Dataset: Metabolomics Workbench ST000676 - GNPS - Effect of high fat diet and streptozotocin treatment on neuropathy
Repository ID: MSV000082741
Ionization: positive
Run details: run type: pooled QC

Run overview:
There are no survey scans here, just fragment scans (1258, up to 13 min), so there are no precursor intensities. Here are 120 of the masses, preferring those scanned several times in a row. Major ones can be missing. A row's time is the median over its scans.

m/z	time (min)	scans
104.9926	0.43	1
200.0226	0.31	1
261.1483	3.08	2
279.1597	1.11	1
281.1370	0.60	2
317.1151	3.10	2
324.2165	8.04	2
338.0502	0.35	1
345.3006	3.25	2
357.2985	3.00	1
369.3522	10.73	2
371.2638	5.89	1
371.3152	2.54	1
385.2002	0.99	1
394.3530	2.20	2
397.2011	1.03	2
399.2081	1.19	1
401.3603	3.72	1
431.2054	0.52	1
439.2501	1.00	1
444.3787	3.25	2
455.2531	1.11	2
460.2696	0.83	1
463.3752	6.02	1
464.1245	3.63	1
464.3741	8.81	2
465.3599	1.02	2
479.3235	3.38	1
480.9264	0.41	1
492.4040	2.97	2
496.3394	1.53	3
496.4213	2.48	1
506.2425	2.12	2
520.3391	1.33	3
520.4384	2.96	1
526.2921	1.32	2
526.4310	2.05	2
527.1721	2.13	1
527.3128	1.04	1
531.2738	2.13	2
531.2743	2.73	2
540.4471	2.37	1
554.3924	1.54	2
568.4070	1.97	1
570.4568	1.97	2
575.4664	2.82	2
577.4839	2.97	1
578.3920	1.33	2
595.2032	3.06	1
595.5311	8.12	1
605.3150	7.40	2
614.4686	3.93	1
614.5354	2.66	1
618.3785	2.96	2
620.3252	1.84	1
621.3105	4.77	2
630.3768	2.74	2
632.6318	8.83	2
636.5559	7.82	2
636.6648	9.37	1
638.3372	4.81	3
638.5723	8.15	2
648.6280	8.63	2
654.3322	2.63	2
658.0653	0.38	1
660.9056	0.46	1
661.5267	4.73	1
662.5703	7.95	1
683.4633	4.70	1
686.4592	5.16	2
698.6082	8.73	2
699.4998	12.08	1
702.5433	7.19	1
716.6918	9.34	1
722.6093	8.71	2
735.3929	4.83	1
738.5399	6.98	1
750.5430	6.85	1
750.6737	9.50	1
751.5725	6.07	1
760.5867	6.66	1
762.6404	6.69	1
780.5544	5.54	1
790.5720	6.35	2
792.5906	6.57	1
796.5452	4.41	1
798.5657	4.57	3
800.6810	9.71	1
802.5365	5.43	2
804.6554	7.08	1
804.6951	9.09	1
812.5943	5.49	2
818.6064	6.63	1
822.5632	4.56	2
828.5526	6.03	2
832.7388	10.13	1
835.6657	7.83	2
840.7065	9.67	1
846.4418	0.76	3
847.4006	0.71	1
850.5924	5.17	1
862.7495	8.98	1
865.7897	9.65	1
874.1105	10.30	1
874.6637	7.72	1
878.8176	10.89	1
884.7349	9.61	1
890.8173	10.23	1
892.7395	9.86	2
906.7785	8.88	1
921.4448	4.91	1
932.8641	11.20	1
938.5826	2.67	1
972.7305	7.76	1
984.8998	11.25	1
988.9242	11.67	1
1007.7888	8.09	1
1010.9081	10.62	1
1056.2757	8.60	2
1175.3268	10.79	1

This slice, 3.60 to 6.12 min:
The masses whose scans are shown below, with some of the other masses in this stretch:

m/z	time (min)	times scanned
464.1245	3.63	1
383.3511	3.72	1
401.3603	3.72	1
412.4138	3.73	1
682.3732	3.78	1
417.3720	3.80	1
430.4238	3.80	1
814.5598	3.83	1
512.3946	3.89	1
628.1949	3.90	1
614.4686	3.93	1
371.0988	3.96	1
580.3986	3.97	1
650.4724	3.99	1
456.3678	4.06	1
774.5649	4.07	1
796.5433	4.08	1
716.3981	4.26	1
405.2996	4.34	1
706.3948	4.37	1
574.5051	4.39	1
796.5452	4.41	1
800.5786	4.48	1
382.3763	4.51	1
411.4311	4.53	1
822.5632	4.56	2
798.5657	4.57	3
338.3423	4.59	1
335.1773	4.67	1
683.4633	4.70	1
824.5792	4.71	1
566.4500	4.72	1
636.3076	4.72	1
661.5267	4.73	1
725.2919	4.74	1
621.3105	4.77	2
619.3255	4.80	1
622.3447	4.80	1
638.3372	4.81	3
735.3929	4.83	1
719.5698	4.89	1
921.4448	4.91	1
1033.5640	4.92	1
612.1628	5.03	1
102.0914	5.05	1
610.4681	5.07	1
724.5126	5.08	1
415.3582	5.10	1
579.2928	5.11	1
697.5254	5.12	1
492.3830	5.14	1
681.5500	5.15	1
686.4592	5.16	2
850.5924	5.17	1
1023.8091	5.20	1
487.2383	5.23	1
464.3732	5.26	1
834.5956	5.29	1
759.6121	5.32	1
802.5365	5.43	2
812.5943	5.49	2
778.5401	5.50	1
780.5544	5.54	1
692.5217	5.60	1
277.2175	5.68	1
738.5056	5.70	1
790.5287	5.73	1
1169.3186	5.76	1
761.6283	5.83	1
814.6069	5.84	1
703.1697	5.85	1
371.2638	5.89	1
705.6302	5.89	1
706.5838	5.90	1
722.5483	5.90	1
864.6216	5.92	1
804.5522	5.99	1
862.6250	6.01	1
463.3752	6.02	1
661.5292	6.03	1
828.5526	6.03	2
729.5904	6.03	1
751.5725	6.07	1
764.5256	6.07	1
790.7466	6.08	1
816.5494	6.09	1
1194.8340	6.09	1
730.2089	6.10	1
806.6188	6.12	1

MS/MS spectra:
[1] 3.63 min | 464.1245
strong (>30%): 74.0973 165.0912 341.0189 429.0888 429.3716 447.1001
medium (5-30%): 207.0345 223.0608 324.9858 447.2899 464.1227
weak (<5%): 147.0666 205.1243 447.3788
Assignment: Reads as siloxane background ion.

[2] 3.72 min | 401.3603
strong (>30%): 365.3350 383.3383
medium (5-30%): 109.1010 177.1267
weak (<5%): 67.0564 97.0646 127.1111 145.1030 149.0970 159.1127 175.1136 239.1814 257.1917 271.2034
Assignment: Tentative composition C24H49O4+. This scan alone may not settle the call.

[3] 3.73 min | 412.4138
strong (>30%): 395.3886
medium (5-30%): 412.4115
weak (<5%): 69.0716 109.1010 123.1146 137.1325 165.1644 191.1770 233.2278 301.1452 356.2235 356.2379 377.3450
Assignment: Losses from the precursor: NH3 to 395.3886. Ranked ion formulas (unconfirmed): C26H54NO2+, score 0.87. If right, neutral C26H53NO2, [M+H]+. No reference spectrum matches.

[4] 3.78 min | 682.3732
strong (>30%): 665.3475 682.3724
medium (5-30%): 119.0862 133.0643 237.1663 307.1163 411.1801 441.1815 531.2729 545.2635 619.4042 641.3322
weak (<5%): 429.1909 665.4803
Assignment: Losses from the precursor: NH3 to 665.3475. By mass alone: 119.0862 C9H11+. No formula scored well. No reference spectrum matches.

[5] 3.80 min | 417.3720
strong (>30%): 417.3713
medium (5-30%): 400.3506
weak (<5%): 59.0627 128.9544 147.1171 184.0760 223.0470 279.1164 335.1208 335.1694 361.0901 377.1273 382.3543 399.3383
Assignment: By mass alone: 147.1171 C11H15+. No formula scored well. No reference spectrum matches.

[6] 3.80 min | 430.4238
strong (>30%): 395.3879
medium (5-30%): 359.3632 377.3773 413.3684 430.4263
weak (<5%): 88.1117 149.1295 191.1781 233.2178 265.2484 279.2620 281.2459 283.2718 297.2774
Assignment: Losses from the precursor: H2O + NH3 to 395.3879. Ranked ion formulas (unconfirmed): C26H56NO3+, score 0.26. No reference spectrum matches.

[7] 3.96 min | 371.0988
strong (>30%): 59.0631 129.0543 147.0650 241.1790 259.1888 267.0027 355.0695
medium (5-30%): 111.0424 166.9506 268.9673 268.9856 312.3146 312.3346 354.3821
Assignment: Reads as siloxane background ion.

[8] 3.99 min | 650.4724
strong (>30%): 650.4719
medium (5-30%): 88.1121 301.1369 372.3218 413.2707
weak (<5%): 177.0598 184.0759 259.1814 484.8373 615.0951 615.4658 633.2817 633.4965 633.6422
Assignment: By mass alone: 88.1121 C5H14N+. No formula scored well. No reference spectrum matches.

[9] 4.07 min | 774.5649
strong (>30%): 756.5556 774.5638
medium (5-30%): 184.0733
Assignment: A weak lead: PS O-36:2, C42H80NO9P, [M+H]+.
Annotated peaks: m/z 184.0733 C5H15NO4P+; m/z 756.5556 C42H79NO8P+; m/z 774.5638 C42H81NO9P+ precursor

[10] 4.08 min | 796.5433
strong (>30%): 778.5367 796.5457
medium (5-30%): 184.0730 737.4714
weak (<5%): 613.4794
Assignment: Comes out with scan 9, and together they fit one molecule, C42H80NO9P, as [M+H]+ there and [M+Na]+ here. Going by this scan only: Ion C44H79NO9P+, likely [M+H]+ of C44H78NO9P; structure open.
Annotated peaks: m/z 184.0730 C5H15NO4P+; m/z 737.4714 C41H70O9P+; m/z 778.5367 C44H77NO8P+; m/z 796.5457 C44H79NO9P+ precursor

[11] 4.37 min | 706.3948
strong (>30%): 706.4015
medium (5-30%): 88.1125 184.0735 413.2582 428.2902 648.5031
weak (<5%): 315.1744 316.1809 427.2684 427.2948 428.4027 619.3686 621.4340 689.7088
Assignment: By mass alone: 88.1125 C5H14N+. Ranked ion formulas (unconfirmed): C41H56NO9+, score 0.13. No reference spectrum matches.

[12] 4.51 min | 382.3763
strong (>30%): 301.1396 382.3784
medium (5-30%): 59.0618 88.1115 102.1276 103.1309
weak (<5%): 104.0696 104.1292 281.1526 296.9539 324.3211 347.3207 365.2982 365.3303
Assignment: By mass alone: 102.1276 C6H16N+, 88.1115 C5H14N+. No formula scored well. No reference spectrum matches.

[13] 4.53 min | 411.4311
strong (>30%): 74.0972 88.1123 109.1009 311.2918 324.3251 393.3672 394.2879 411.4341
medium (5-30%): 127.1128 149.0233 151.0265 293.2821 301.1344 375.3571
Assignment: Tentative composition C26H55N2O+.

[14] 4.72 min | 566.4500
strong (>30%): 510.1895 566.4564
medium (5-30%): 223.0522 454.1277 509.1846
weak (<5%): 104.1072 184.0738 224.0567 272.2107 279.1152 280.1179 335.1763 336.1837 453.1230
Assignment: Tentative composition C30H65NO6P+.

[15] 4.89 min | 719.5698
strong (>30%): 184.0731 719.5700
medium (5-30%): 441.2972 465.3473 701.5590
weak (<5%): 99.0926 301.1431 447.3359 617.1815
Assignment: Ion C39H80N2O7P+, likely [M+H]+ of C39H79N2O7P; structure open.
Annotated peaks: m/z 184.0731 C5H15NO4P+; m/z 301.1431 C18H21O4+; m/z 441.2972 C21H46O7P+; m/z 465.3473 C23H50N2O5P+; m/z 701.5590 C39H78N2O6P+; m/z 719.5700 C39H80N2O7P+ precursor

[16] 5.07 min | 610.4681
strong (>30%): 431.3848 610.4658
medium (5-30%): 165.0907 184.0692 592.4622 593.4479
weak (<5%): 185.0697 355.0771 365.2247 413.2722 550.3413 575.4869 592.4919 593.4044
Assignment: Tentative composition C35H64NO7+. This scan alone may not settle the call.

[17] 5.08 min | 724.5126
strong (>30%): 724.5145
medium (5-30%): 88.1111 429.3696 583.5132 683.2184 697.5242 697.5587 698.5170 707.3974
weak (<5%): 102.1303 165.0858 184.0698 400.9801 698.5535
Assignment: By mass alone: 88.1111 C5H14N+. No formula scored well. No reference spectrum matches.

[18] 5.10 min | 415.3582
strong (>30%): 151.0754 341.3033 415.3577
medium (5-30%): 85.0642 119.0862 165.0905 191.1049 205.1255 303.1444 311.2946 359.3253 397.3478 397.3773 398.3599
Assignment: Tentative composition C28H47O2+.

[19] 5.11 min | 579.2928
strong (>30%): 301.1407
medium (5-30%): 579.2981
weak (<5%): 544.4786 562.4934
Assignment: Tentative composition C32H44NaO8+. This scan alone may not settle the call.
Annotated peaks: m/z 301.1407 C16H22NaO4+; m/z 579.2981 C32H44NaO8+ precursor

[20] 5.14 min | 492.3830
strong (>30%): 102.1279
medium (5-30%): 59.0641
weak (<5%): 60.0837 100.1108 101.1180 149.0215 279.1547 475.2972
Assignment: By mass alone: 102.1279 C6H16N+. Ranked ion formulas (unconfirmed): C33H50NO2+, score 0.16. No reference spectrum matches.

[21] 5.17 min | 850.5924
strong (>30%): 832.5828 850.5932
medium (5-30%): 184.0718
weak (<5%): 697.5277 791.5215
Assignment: Probably PC 40:6;O, C48H84NO9P, as [M+H]+.
Annotated peaks: m/z 832.5828 C48H83NO8P+; m/z 850.5932 C48H85NO9P+ precursor

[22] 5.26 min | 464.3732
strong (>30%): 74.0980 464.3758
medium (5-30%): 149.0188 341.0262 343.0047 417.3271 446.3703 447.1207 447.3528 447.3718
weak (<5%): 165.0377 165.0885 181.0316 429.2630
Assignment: Tentative composition C28H50NO4+.

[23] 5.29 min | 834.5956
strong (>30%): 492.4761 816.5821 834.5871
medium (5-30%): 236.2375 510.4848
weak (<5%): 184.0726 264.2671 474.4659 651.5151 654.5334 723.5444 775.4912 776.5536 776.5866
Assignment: A weak lead: Hex2Cer 32:1;O2, C44H83NO13, [M+H]+.
Annotated peaks: m/z 236.2375 C16H30N+; m/z 264.2671 C18H34N+; m/z 474.4659 C32H60NO+; m/z 492.4761 C32H62NO2+; m/z 510.4848 C32H64NO3+; m/z 723.5444 C42H75O9+; m/z 776.5866 C42H82NO11+; m/z 816.5821 C44H82NO12+; m/z 834.5871 C44H84NO13+ precursor

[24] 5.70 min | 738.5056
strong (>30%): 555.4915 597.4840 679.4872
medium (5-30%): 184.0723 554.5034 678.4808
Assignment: Tentative composition C41H73NO8P+.

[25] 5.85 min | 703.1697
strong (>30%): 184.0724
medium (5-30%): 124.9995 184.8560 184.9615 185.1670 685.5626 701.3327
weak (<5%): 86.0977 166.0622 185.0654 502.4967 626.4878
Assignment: Ranked ion formulas (unconfirmed): C23H36N4O19P+, score 0.09. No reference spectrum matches.

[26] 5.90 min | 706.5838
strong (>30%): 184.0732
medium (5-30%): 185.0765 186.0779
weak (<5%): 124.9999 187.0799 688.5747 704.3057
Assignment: Ranked ion formulas (unconfirmed): C38H81N3O6P+, score 0.28. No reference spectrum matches.

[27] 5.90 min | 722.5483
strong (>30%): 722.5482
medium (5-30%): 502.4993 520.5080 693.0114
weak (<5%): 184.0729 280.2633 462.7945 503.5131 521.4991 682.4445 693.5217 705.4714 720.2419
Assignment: Tentative composition C40H78NNaO6P+. Another ion of the same compound would help confirm this.
Annotated peaks: m/z 280.2633 C18H34NO+; m/z 502.4993 C34H64NO+; m/z 503.5131 C33H68NaO+; m/z 693.5217 C39H75NaO6P+; m/z 722.5482 C40H78NNaO6P+ precursor

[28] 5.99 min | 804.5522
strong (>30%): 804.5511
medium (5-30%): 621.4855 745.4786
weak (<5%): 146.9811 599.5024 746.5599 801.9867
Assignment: Ion C44H80NNaO8P+, likely [M+Na]+ of C44H80NO8P; structure open. Likely class: Glycerophospholipids.
Annotated peaks: m/z 146.9811 C2H5NaO4P+; m/z 745.4786 C41H71NaO8P+; m/z 804.5511 C44H80NNaO8P+ precursor

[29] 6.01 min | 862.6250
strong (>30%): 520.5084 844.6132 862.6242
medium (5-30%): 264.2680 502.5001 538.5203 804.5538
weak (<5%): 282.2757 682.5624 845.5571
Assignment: A weak lead: Hex2Cer 34:1;O2, C46H87NO13, [M+H]+.
Annotated peaks: m/z 264.2680 C18H34N+; m/z 502.5001 C34H64NO+; m/z 520.5084 C34H66NO2+; m/z 538.5203 C34H68NO3+; m/z 682.5624 C40H76NO7+; m/z 804.5538 C43H80O13+•; m/z 844.6132 C46H86NO12+; m/z 862.6242 C46H88NO13+ precursor

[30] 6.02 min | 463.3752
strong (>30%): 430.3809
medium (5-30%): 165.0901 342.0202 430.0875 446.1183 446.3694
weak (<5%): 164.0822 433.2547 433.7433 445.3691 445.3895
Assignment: Ranked ion formulas (unconfirmed): C29H51O4+, score 0.10. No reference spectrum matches.

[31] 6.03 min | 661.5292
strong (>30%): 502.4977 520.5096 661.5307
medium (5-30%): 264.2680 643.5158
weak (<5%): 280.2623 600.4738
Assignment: Probably PE-Cer 34:1;O2, C36H73N2O6P, as [M+H]+.
Annotated peaks: m/z 264.2680 C18H34N+; m/z 502.4977 C34H64NO+; m/z 520.5096 C34H66NO2+; m/z 600.4738 C34H67NO5P+; m/z 643.5158 C36H72N2O5P+; m/z 661.5307 C36H74N2O6P+ precursor

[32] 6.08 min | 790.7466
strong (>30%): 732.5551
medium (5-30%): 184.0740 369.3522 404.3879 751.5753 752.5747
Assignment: Tentative composition C54H96NO2+. Much of the strong signal is not assigned to this ion.

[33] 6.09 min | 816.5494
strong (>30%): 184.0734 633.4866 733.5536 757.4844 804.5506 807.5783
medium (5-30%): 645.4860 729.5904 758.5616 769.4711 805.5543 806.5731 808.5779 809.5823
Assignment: Tentative composition C45H80NNaO8P+.

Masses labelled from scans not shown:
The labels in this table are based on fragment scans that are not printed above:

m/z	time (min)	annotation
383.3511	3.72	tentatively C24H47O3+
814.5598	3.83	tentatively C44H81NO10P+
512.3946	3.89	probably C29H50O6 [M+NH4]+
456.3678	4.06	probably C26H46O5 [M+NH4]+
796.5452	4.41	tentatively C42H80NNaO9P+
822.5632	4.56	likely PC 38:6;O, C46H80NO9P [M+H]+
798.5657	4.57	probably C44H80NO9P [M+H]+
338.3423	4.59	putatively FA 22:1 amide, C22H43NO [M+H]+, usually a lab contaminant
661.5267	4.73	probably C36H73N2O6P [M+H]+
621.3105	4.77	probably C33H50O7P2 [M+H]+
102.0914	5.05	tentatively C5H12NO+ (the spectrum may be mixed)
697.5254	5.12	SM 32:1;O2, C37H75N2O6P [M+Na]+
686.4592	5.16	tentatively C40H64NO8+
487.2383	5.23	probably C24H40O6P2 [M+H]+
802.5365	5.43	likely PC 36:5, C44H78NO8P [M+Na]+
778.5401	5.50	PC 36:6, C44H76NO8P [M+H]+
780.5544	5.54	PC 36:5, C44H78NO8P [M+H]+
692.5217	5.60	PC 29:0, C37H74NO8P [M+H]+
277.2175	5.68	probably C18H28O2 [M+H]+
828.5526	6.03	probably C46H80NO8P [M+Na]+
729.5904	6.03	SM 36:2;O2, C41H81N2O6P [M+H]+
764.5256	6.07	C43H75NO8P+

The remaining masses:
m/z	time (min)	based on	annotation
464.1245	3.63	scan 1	probably a siloxane background ion
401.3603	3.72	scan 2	tentatively C24H49O4+
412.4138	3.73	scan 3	unassigned
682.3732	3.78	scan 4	unassigned
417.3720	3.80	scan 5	unassigned
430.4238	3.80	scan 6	unassigned
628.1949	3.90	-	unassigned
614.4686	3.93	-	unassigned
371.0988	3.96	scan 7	probably a siloxane background ion
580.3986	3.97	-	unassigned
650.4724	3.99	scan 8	unassigned
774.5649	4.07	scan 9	tentatively PS O-36:2, C42H80NO9P [M+H]+
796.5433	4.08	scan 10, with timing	probably C44H78NO9P [M+H]+, though it may just be [M+Na]+ of the molecule that gives 774.5649 (tentatively PS O-36:2)
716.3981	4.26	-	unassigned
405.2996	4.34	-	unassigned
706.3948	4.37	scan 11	unassigned
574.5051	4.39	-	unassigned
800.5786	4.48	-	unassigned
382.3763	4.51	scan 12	unassigned
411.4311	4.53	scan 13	tentatively C26H55N2O+
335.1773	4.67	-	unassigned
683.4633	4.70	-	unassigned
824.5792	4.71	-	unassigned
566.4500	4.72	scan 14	tentatively C30H65NO6P+
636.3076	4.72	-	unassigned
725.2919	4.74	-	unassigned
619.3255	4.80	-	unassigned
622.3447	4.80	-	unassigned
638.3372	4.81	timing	probably [M+NH4]+ of the molecule that gives 621.3105 (C33H50O7P2)
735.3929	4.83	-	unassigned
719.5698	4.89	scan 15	probably C39H79N2O7P [M+H]+
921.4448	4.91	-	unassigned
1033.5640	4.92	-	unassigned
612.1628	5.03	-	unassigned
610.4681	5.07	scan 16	tentatively C35H64NO7+
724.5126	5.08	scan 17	unassigned
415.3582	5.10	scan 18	tentatively C28H47O2+
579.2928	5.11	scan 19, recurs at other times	tentatively C32H44NaO8+ (perhaps background, or a peak's tail)
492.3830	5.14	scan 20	unassigned
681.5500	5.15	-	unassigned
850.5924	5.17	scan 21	likely PC 40:6;O, C48H84NO9P [M+H]+
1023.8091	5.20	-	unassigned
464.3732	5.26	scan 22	tentatively C28H50NO4+
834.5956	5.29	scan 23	tentatively Hex2Cer 32:1;O2, C44H83NO13 [M+H]+
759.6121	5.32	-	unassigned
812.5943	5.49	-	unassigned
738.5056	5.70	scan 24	tentatively C41H73NO8P+
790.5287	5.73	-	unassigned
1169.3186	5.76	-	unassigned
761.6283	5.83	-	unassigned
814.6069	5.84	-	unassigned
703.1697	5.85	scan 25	unassigned
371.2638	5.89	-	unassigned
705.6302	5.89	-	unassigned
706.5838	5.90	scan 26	unassigned
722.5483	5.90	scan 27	tentatively C40H78NNaO6P+
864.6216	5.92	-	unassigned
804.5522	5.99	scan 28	probably C44H80NO8P [M+Na]+
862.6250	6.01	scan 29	tentatively Hex2Cer 34:1;O2, C46H87NO13 [M+H]+
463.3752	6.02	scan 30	unassigned
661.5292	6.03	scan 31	likely PE-Cer 34:1;O2, C36H73N2O6P [M+H]+
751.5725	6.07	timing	probably [M+Na]+ of the molecule that gives 729.5904 (SM 36:2;O2)
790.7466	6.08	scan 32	tentatively C54H96NO2+ (the spectrum may be mixed)
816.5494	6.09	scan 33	tentatively C45H80NNaO8P+
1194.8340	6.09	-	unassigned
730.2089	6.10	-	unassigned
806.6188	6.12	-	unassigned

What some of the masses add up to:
- At 4.77 min, 2 masses probably come from one molecule, C33H50O7P2: 621.3105 [M+H]+ and 638.3372 [M+NH4]+.
- At 6.03 min, 2 masses probably come from one molecule, SM 36:2;O2 (C41H81N2O6P): 729.5904 [M+H]+ and 751.5725 [M+Na]+.